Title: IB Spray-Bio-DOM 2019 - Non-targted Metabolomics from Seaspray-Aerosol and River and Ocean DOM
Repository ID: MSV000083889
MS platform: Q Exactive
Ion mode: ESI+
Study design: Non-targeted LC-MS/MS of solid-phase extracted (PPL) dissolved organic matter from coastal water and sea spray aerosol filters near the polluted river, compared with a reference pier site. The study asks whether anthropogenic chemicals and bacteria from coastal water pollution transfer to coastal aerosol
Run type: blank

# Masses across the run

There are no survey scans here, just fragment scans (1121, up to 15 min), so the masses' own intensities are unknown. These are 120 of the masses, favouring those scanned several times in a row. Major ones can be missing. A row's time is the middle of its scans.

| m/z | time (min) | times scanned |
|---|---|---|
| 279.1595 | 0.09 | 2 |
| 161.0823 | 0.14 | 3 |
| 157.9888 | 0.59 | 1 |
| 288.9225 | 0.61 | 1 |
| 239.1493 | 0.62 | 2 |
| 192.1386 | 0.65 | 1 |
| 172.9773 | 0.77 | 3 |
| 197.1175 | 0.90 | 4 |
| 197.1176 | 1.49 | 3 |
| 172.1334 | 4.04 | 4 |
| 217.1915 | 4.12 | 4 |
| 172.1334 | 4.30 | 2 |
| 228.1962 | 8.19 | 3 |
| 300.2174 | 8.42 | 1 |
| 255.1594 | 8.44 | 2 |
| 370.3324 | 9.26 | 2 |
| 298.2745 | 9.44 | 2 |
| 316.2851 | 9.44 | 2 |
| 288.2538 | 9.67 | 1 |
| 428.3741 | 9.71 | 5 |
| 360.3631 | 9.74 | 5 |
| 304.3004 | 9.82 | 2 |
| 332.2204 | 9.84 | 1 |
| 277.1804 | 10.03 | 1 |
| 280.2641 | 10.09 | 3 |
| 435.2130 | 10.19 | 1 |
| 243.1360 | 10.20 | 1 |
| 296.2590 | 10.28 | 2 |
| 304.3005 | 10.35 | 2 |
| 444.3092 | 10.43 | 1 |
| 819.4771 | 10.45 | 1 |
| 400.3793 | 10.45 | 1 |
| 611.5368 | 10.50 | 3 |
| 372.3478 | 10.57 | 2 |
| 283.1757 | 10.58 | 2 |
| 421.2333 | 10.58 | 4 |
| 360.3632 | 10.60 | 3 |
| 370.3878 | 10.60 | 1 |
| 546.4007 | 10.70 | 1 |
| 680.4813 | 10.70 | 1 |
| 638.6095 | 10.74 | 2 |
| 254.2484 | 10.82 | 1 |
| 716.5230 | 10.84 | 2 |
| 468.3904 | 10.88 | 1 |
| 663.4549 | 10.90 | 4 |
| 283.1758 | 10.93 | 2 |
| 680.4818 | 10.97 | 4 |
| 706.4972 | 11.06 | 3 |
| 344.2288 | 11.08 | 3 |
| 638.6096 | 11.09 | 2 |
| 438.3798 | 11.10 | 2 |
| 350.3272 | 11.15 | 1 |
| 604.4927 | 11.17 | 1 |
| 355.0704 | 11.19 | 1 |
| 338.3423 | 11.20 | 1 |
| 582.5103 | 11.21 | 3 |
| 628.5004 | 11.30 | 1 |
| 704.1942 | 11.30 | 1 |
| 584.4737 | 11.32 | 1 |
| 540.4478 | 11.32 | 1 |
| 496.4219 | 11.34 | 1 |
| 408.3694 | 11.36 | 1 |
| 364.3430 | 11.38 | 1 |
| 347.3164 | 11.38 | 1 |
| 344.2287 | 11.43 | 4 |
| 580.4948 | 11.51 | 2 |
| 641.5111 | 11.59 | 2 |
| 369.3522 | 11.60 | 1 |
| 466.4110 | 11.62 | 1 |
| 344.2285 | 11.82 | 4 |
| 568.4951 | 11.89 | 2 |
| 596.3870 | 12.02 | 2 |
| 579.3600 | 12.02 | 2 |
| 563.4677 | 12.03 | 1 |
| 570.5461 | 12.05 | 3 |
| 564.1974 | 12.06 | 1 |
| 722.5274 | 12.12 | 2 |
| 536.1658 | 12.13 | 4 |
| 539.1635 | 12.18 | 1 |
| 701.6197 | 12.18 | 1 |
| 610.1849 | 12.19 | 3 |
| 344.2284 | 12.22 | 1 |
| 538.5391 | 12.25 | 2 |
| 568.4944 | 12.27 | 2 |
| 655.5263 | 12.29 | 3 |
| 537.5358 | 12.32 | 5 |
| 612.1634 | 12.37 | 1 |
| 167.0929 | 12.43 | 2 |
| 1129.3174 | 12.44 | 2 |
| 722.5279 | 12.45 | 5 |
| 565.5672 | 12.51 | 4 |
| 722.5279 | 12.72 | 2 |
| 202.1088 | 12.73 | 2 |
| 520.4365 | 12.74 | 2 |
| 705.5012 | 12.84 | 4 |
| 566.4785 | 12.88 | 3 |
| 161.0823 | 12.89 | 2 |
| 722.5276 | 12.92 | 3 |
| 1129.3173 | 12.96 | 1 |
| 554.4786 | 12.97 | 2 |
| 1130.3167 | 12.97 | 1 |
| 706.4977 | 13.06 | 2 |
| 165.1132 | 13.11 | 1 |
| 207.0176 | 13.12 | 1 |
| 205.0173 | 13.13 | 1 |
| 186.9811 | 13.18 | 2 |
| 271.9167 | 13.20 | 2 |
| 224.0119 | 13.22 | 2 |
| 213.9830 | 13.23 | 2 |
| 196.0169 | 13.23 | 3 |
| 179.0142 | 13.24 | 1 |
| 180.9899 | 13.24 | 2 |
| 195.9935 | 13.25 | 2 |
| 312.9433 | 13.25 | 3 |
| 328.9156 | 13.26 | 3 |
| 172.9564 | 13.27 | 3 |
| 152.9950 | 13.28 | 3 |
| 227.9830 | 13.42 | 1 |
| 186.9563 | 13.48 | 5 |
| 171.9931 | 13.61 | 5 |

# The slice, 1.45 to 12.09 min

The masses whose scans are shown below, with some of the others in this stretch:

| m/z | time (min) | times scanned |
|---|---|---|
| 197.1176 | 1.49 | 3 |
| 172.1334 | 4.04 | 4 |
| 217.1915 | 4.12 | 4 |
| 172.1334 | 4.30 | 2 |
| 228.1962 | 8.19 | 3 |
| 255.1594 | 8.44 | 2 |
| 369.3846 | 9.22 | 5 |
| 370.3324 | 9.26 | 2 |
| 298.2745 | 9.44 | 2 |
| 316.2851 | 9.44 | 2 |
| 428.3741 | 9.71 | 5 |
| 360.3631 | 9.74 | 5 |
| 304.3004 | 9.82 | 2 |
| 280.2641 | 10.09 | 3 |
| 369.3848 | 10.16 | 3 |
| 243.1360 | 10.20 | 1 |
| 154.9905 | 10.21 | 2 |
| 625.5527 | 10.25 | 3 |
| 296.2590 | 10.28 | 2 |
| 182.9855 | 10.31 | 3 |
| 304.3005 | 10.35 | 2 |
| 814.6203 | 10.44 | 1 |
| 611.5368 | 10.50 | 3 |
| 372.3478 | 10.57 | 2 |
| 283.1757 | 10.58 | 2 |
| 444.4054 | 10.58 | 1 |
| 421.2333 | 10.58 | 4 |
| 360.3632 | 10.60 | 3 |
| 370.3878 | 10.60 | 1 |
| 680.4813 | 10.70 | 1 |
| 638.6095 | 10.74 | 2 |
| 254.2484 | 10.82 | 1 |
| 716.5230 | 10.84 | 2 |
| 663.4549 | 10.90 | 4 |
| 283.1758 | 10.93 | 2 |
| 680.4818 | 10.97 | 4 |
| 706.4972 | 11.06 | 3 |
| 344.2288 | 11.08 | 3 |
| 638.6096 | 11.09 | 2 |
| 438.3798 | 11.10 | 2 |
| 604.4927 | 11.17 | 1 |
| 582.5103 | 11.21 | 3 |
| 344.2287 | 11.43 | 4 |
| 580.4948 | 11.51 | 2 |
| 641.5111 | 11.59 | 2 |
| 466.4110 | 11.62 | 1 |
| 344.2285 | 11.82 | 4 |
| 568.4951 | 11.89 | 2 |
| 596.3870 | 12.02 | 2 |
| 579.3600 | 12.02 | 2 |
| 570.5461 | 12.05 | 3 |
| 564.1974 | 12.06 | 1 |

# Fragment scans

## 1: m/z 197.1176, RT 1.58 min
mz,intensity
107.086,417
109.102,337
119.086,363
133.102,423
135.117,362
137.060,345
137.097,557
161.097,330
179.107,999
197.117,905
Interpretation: [M+H]+ of C11H16O3; probably Loliolide, CC1(C)CC(O)CC2(C)OC(=O)C=C12 or a near isomer. Estimated probability 0.77. Likely class: Benzofurans.
Chance of each structure for C11H16O3 [M+H]+:
  Loliolide, CC1(C)CC(O)CC2(C)OC(=O)C=C12 40%
  other 60%
Peak assignments:
  197.117 = C11H17O3+ (precursor)
  179.107 = C11H15O2+ (loss of H2O)
  161.097 = C11H13O+ (loss of 2 H2O)
  137.097 = C9H13O+ (loss of C2H4O2)
  137.060 = C8H9O2+ (loss of C3H8O)
  135.117 = C10H15+ (loss of CH2O3)
  133.102 = C10H13+ (loss of CH2O2 + H2O)
  119.086 = C9H11+ (loss of C2H6O3)
  109.102 = C8H13+ (loss of C3H4O3)
  107.086 = C8H11+ (loss of C3H6O3)

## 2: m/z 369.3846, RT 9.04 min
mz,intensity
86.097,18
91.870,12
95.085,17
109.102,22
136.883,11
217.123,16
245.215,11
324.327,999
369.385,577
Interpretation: [M+H]+ of C23H48N2O; probably Stearamidopropyl dimethylamine, CCCCCCCCCCCCCCCCCC(=O)NCCCN(C)C or a near isomer. Estimated probability 0.81. Likely class: Fatty Acyls.
Peak assignments:
  369.385 = C23H49N2O+ (precursor)
  324.327 = C21H42NO+ (loss of C2H7N)

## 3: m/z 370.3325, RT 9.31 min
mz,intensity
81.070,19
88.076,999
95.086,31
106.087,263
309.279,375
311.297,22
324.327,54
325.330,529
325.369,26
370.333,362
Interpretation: A weak lead: FA 18:1 amide of diethanolamine, C22H43NO3, [M+H]+. Estimated probability 0.52.
Peak assignments:
  370.333 = C22H44NO3+ (precursor)
  324.327 = C21H42NO+ (loss of CH2O2)
  309.279 = C20H37O2+ (loss of C2H7NO)
  106.087 = C4H12NO2+
  88.076 = C4H10NO+

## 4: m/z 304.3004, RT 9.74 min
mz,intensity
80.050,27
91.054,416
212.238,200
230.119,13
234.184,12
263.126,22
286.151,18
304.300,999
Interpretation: C21H38N+; most likely C21H38N as [M]+. No structure assigned. Estimated probability 0.82. Likely class: Benzene and substituted derivatives.
Peak assignments:
  304.300 = C21H38N+ (precursor)
  212.238 = C14H30N+ (loss of C7H8)
  91.054 = C7H7+
  80.050 = C5H6N+

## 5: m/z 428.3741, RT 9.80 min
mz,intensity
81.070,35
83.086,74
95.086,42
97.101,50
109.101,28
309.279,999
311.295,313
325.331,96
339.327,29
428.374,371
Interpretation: Ion formula C25H50NO4+; adduct and structure open. This scan alone may not settle the call. Estimated probability 0.93.
Peak assignments:
  428.374 = C25H50NO4+ (precursor)
  311.295 = C20H39O2+ (loss of C5H11NO2)
  309.279 = C20H37O2+ (loss of C5H13NO2)
  97.101 = C7H13+
  95.086 = C7H11+
  83.086 = C6H11+

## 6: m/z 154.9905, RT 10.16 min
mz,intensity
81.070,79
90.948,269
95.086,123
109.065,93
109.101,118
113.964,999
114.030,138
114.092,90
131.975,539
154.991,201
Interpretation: Reads as iron adduct ion (FeC4H7N2O+). Estimated probability 0.92.

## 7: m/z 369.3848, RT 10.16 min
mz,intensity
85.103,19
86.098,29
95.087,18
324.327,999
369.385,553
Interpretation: [M+H]+ of C23H48N2O; probably Stearamidopropyl dimethylamine, CCCCCCCCCCCCCCCCCC(=O)NCCCN(C)C or a near isomer. Estimated probability 0.81. Likely class: Fatty Acyls.
Peak assignments:
  369.385 = C23H49N2O+ (precursor)
  324.327 = C21H42NO+ (loss of C2H7N)

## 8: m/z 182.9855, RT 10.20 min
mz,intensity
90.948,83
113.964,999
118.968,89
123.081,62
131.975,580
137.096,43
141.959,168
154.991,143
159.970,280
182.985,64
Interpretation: Reads as inorganic or metal-containing ion. This scan alone may not settle the call. Estimated probability 0.78.

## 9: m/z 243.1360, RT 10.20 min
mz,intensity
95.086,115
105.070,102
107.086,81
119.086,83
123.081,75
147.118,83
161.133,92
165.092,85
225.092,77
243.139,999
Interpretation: By mass alone: 165.092 C10H13O2+, 161.133 C12H17+, 147.118 C11H15+, 123.081 C8H11O+, 119.086 C9H11+, 107.086 C8H11+, 105.070 C8H9+, 95.086 C7H11+. No formula scored well. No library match.

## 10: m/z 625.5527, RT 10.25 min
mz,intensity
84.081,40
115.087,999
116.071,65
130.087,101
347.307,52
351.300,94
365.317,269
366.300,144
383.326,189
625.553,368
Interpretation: C37H73N2O5+; most likely C37H72N2O5 as [M+H]+. No structure assigned. Estimated probability 1.00. Likely class: Carboxylic acids and derivatives.
Chance of each structure for C37H72N2O5 [M+H]+:
  Ornithine-containing lipid, CC(C)CCCCCCCCCCCC(=O)OC(CCCCCCCCCCCC(C)C)CC(=O)NC(CCCN)C(=O)O 14%
  CCCCCCCCCCCCCCCC(=O)OC(CCCCCCCC)CCCCCCC(=O)NC(CCCN)C(=O)O 4%
  other 82%
Peak assignments:
  625.553 = C37H73N2O5+ (precursor)
  383.326 = C22H43N2O3+
  366.300 = C22H40NO3+
  365.317 = C22H41N2O2+
  351.300 = C21H39N2O2+
  130.087 = C6H12NO2+
  116.071 = C5H10NO2+
  115.087 = C5H11N2O+
  84.081 = C5H10N+

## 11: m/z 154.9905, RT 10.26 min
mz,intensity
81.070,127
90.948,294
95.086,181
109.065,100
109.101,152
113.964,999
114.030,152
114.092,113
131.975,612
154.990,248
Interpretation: Reads as iron adduct ion (FeC4H7N2O+). Estimated probability 0.92.

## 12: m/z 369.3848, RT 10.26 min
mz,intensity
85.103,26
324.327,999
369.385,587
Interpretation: [M+H]+ of C23H48N2O; probably Stearamidopropyl dimethylamine, CCCCCCCCCCCCCCCCCC(=O)NCCCN(C)C or a near isomer. Estimated probability 0.77. Likely class: Fatty Acyls. This scan alone may not settle the call.
Peak assignments:
  369.385 = C23H49N2O+ (precursor)
  324.327 = C21H42NO+ (loss of C2H7N)

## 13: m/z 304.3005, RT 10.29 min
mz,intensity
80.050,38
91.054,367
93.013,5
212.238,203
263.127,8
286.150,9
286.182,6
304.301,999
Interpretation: C21H38N+; most likely C21H38N as [M]+. No structure assigned. Estimated probability 0.82. Likely class: Benzene and substituted derivatives.
Peak assignments:
  304.301 = C21H38N+ (precursor)
  212.238 = C14H30N+ (loss of C7H8)
  91.054 = C7H7+
  80.050 = C5H6N+

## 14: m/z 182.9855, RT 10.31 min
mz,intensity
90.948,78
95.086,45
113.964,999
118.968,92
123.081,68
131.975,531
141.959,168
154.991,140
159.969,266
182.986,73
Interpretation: Reads as inorganic or metal-containing ion. This scan alone may not settle the call. Estimated probability 0.78.

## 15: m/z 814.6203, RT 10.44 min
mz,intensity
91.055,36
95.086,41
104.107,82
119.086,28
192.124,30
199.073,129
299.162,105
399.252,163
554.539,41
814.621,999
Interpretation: By mass alone: 119.086 C9H11+, 104.107 C5H14NO+, 95.086 C7H11+, 91.055 C7H7+. Often a marker: 104.107 (choline), 91.055 (benzyl or tropylium); isomers are possible. No formula scored well. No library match.

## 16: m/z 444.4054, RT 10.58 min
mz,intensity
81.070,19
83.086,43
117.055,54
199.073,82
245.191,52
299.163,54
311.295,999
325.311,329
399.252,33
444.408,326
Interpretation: Ion formula probably C26H54NO4+. Estimated probability 0.68.
Peak assignments:
  444.408 = C26H54NO4+ (precursor)
  325.311 = C21H41O2+ (loss of C5H13NO2)
  311.295 = C20H39O2+ (loss of C6H15NO2)
  117.055 = C5H9O3+
  83.086 = C6H11+

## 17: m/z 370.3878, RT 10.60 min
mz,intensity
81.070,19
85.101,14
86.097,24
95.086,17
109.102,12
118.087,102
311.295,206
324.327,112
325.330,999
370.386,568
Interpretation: Ion formula C23H49N2O+; adduct and structure open. What was isolated is the M+1 isotope of that ion.

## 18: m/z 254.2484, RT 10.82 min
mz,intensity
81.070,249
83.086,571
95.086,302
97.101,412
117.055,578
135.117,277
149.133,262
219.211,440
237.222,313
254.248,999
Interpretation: Ion formula C16H32NO+; adduct and structure open. Estimated probability 1.00. Likely class: Fatty Acyls.
Peak assignments:
  254.248 = C16H32NO+ (precursor)
  237.222 = C16H29O+ (loss of NH3)
  219.211 = C16H27+ (loss of H2O + NH3)
  135.117 = C10H15+
  97.101 = C7H13+ (loss of C9H19NO)
  95.086 = C7H11+ (loss of C9H21NO)
  83.086 = C6H11+ (loss of C10H21NO)
  81.070 = C6H9+ (loss of C10H23NO)

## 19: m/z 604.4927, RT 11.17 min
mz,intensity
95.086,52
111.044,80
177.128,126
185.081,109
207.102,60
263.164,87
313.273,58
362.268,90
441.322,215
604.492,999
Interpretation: C35H67NNaO5+; most likely C35H67NO5 as [M+Na]+. No structure assigned. Estimated probability 0.90. Likely class: Carboxylic acids and derivatives. Another ion of the same compound would help confirm this.
Peak assignments:
  604.492 = C35H67NNaO5+ (precursor)
  362.268 = C20H37NNaO3+
  313.273 = C19H37O3+
  263.164 = C16H23O3+
  207.102 = C12H15O3+
  185.081 = C9H13O4+
  177.128 = C12H17O+
  111.044 = C6H7O2+
  95.086 = C7H11+

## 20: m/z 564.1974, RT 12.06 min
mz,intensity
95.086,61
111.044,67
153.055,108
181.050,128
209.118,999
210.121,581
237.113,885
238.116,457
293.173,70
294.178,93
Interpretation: By mass alone: 153.055 C8H9O3+, 111.044 C6H7O2+, 95.086 C7H11+. No formula scored well. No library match.

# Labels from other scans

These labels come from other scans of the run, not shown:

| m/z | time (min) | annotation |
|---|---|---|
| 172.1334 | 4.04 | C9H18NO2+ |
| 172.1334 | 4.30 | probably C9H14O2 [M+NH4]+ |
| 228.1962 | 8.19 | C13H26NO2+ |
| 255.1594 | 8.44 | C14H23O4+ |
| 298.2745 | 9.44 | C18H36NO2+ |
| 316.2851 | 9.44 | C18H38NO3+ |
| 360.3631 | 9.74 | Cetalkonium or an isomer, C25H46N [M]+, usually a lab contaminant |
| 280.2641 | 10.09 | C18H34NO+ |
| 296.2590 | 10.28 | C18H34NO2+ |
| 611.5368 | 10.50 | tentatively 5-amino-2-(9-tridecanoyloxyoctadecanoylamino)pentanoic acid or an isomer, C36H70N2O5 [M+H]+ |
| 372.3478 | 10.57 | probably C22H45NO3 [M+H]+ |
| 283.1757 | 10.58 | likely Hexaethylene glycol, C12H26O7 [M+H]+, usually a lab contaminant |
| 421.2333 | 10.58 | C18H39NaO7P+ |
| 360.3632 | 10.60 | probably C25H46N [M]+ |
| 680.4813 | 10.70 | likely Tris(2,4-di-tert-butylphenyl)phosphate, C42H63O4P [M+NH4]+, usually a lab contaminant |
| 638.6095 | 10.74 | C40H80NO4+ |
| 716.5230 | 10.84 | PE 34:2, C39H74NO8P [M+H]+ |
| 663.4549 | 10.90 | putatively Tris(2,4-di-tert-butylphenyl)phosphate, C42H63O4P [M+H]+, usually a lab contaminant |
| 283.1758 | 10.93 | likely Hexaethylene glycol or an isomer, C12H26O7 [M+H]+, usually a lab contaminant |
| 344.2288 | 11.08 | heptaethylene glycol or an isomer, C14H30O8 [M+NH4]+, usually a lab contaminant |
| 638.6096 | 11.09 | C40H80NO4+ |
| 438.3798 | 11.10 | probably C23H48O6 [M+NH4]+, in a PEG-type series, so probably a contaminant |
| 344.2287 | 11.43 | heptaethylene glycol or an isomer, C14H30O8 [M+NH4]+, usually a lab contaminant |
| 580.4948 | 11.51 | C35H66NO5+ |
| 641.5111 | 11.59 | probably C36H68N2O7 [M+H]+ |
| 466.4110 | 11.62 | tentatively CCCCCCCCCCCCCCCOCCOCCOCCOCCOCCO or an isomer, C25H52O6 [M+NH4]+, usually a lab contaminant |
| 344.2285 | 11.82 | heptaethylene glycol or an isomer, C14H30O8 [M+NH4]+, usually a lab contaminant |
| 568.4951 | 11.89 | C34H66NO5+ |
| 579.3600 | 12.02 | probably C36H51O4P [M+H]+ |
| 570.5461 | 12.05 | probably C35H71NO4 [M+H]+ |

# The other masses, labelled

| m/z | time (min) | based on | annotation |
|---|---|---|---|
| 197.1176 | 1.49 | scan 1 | likely Loliolide or an isomer, C11H16O3 [M+H]+ |
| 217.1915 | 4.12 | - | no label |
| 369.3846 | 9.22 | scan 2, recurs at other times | likely Stearamidopropyl dimethylamine or an isomer, C23H48N2O [M+H]+, usually a lab contaminant (perhaps background, or a peak's tail) |
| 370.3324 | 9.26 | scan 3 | tentatively FA 18:1 amide of diethanolamine, C22H43NO3 [M+H]+, usually a lab contaminant |
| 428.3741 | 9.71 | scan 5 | probably C25H50NO4+ |
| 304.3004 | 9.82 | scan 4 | probably C21H38N [M]+ |
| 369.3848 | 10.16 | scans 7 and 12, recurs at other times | likely Stearamidopropyl dimethylamine or an isomer, C23H48N2O [M+H]+, usually a lab contaminant (perhaps background, or a peak's tail) |
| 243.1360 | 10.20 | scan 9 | no label |
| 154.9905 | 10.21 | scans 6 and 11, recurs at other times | probably an iron adduct ion (perhaps background, or a peak's tail) |
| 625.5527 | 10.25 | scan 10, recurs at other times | probably C37H72N2O5 [M+H]+ (perhaps background, or a peak's tail) |
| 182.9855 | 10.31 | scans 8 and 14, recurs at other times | probably an inorganic or metal-containing ion (perhaps background, or a peak's tail) |
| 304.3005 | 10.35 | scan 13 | probably C21H38N [M]+ |
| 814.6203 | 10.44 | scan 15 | no label |
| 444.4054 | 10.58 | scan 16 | tentatively C26H54NO4+ |
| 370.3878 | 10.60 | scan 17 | perhaps an isotope peak of C23H49N2O+ |
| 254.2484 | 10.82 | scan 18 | C16H32NO+ |
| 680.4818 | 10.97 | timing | probably [M+NH4]+ of the molecule that gives 663.4549 (putatively Tris(2,4-di-tert-butylphenyl)phosphate), usually a lab contaminant |
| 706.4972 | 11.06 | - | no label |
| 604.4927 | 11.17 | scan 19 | probably C35H67NO5 [M+Na]+ |
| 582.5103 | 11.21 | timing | probably [M+H]+ of the molecule that gives 604.4927 (C35H67NO5) |
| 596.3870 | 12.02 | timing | probably [M+NH4]+ of the molecule that gives 579.3600 (C36H51O4P) |
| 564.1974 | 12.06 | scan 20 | no label |

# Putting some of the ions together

- At 10.90 min, 2 masses probably come from one molecule, putatively Tris(2,4-di-tert-butylphenyl)phosphate (C42H63O4P), usually a lab contaminant: 663.4549 [M+H]+ and 680.4818 [M+NH4]+.
- At 11.17 min, 2 masses probably come from one molecule, C35H67NO5: 604.4927 [M+Na]+ and 582.5103 [M+H]+.
- At 12.02 min, 2 masses probably come from one molecule, C36H51O4P: 579.3600 [M+H]+ and 596.3870 [M+NH4]+.